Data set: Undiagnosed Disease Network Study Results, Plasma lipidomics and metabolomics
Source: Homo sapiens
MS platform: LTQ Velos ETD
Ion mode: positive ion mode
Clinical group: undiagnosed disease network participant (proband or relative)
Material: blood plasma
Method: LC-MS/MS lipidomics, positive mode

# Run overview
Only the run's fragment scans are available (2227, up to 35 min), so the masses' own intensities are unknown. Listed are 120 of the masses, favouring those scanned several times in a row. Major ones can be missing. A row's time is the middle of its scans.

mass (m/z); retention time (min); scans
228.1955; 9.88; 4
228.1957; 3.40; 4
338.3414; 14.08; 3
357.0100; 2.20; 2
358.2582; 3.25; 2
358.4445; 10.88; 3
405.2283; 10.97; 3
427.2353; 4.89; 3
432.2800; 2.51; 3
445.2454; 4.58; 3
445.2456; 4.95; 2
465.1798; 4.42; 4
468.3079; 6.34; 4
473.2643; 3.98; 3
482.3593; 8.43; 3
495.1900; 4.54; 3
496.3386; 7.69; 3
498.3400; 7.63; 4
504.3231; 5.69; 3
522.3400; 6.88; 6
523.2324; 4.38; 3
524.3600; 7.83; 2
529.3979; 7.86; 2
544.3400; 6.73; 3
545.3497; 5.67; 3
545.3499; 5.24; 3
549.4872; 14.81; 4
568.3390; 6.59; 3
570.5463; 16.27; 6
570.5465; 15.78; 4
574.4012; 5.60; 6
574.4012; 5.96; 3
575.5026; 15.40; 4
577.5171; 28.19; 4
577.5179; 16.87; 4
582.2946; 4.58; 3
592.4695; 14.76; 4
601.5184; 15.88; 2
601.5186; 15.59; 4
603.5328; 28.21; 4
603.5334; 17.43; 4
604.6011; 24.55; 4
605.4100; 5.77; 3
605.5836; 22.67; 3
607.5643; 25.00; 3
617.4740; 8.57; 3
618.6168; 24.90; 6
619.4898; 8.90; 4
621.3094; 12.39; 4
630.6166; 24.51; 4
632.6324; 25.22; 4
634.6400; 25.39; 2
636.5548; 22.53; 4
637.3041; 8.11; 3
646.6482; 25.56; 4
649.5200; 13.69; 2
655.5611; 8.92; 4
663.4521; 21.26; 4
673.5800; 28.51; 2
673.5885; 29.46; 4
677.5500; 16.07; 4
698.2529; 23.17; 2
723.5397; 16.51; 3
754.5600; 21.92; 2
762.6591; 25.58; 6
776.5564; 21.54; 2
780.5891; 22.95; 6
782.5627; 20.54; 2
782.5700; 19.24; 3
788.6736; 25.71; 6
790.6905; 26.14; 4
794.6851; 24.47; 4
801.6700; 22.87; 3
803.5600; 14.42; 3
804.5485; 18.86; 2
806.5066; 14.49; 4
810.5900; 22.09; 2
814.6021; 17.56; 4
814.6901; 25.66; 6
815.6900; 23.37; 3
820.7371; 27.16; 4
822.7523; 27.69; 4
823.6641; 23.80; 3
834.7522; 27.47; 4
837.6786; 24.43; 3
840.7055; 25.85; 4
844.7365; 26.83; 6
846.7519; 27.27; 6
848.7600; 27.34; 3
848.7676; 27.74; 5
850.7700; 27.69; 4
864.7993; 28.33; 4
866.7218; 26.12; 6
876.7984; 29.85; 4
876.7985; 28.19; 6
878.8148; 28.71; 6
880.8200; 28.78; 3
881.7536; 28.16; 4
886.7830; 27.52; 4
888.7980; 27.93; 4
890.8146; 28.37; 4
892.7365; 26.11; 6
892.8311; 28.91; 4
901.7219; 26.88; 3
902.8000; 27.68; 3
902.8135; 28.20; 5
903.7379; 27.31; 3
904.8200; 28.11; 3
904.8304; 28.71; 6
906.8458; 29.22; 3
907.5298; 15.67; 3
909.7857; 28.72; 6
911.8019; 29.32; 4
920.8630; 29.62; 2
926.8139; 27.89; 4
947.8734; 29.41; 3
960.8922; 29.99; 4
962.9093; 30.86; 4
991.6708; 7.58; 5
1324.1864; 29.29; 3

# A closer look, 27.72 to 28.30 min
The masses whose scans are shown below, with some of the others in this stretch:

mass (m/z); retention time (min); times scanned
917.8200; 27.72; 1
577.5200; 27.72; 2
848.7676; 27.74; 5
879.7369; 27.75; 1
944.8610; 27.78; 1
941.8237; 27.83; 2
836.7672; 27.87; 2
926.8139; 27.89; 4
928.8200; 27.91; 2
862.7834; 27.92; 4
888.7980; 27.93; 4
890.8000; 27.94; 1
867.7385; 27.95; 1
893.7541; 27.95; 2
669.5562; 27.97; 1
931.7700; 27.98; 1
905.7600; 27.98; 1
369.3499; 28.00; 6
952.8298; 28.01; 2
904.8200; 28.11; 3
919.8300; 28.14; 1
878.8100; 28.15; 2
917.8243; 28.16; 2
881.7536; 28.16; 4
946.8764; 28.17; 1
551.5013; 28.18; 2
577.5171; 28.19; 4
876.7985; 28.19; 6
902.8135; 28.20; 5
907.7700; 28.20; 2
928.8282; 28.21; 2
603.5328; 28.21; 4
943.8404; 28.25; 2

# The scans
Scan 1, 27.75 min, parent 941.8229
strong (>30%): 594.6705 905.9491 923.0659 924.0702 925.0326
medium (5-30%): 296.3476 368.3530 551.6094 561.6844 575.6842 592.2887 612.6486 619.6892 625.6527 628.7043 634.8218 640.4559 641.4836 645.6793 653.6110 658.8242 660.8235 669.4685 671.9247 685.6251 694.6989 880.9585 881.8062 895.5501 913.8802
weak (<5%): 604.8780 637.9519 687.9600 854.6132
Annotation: Ion formula probably C59H109N2O6+. This ion alone may not settle the call.

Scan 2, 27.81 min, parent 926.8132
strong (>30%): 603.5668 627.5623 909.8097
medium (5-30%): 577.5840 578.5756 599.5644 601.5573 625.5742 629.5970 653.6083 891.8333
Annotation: Ion formula C59H108NO6+; adduct and structure open. Confidence 0.98. Class: Glycerolipids. This scan alone may not settle the call.

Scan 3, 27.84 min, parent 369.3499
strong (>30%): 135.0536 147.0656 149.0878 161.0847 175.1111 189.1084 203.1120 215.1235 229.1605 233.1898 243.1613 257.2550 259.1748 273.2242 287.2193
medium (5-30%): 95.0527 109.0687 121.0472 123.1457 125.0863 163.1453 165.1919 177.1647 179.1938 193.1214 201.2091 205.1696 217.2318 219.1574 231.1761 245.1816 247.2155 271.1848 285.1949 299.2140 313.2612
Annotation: Ion formula C27H45+; adduct and structure open. This scan alone may not settle the call. Some main peaks are unassigned, so the spectrum may be mixed.

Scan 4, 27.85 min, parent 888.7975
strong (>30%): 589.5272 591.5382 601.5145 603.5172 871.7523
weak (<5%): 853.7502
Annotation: Ion formula C56H106NO6+; adduct and structure open.

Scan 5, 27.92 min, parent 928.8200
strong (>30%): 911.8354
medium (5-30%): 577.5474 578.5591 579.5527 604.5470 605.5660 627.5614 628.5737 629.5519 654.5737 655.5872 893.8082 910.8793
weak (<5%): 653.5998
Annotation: Ion formula C59H108NO6+; adduct and structure open. What was isolated is the M+2 isotope of that ion.

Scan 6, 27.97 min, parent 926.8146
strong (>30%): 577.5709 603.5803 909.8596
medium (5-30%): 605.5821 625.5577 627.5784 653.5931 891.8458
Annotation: Fragment formulas: 625.5577 C42H73O3+, 577.5709 C42H73+. Ion formula probably C59H108NO6+.

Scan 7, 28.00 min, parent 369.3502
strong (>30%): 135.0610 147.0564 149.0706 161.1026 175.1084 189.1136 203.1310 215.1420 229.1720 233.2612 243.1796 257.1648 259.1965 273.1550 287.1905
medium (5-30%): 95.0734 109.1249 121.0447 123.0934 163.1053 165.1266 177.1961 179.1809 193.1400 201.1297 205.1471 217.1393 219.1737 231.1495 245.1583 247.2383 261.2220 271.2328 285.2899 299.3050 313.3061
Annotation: Ion formula probably C27H45+. This scan alone may not settle the call. Some main peaks are unassigned, so the spectrum may be mixed.

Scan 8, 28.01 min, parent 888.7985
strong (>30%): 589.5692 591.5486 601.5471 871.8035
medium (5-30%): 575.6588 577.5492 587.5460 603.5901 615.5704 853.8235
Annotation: Ion formula probably C56H106NO6+.

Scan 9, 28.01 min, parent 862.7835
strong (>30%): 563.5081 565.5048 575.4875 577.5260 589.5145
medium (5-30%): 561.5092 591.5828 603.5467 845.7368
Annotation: Ion formula C54H104NO6+; adduct and structure open.

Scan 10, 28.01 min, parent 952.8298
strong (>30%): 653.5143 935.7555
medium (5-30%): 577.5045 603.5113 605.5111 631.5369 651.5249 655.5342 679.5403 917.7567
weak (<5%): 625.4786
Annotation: Fragment formulas: 653.5143 C42H69O5+, 605.5111 C38H69O5+. Ion formula probably C61H110NO6+. Some main peaks are unassigned, so the spectrum may be mixed.

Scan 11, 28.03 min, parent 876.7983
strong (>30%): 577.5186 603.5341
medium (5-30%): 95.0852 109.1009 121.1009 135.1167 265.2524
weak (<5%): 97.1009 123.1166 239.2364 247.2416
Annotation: Assigned product ions: 603.5341 C39H71O4+, 577.5186 C37H69O4+, 265.2524 C18H33O+, 95.0852 C7H11+. triacylglycerol; TG 52:2; C55H102O6; [M+NH4]+.

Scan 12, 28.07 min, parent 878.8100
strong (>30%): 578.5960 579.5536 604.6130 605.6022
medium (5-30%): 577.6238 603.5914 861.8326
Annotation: Ion formula probably C55H108NO6+. This scan alone may not settle the call.

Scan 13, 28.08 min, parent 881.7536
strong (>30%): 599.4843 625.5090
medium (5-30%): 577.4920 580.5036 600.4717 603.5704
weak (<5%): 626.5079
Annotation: Appears at about the same time as scan 11, and the two masses fit one molecule, C55H102O6, as [M+NH4]+ there and [M+Na]+ here. The ion is then C55H102NaO6+.

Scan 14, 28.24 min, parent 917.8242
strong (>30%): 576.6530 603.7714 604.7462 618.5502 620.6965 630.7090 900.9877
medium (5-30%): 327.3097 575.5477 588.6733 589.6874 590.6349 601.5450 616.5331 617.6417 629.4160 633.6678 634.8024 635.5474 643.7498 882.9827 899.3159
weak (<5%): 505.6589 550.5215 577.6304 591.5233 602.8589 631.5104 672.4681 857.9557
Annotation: Ion formula probably C57H109N2O6+. This ion alone may not settle the call.

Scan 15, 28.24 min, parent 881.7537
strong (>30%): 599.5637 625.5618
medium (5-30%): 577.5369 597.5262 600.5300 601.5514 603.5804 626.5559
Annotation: This mass peaks at the same time as that of scan 11, and the two masses fit one molecule, C55H102O6, as [M+NH4]+ there and [M+Na]+ here. The ion is then C55H102NaO6+.

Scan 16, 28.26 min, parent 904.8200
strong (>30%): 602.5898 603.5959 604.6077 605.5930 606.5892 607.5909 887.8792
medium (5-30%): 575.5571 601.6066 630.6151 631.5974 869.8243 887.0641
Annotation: Ion formula probably C57H108NO6+. What was isolated is the M+2 isotope of that ion.

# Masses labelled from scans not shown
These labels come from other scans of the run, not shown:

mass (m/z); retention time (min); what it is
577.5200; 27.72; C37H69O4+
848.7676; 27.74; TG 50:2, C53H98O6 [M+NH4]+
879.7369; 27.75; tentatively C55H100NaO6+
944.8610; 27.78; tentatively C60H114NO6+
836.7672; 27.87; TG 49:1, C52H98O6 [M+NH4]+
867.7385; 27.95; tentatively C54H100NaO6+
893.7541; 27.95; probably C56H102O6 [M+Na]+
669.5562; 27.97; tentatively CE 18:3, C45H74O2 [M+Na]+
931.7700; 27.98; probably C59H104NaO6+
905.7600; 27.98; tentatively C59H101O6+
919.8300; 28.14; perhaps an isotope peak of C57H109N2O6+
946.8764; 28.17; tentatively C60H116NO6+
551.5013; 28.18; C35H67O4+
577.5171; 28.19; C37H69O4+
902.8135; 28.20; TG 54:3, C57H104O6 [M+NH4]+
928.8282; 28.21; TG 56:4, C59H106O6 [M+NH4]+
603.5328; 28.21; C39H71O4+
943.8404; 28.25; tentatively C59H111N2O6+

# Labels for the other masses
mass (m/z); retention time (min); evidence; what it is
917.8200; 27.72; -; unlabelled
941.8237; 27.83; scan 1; tentatively C59H109N2O6+
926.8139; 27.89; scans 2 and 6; probably C59H108NO6+
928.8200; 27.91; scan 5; perhaps an isotope peak of C59H108NO6+
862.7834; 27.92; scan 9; probably C54H104NO6+
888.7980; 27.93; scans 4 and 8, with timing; probably [M+NH4]+ of the molecule that gives 893.7541 (C56H102O6)
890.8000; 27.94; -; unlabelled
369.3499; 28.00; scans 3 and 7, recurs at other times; probably C27H45+ (the spectrum may be mixed) (perhaps background, or a peak's tail)
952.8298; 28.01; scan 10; tentatively C61H110NO6+ (the spectrum may be mixed)
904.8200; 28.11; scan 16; perhaps an isotope peak of C57H108NO6+
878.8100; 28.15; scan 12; tentatively C55H108NO6+
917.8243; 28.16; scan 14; tentatively C57H109N2O6+
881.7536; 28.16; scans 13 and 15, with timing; probably [M+Na]+ of the molecule that gives 876.7985 (TG 52:2)
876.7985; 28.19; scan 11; TG 52:2, C55H102O6 [M+NH4]+
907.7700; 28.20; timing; probably [M+Na]+ of the molecule that gives 902.8135 (TG 54:3)

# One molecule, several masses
- At 27.95 min, 2 masses probably come from one molecule, C56H102O6: 893.7541 [M+Na]+ and 888.7980 [M+NH4]+.
- At 28.19 min, 2 masses probably come from one molecule, TG 52:2 (C55H102O6): 876.7985 [M+NH4]+ and 881.7536 [M+Na]+.
- At 28.20 min, 2 masses probably come from one molecule, TG 54:3 (C57H104O6): 902.8135 [M+NH4]+ and 907.7700 [M+Na]+.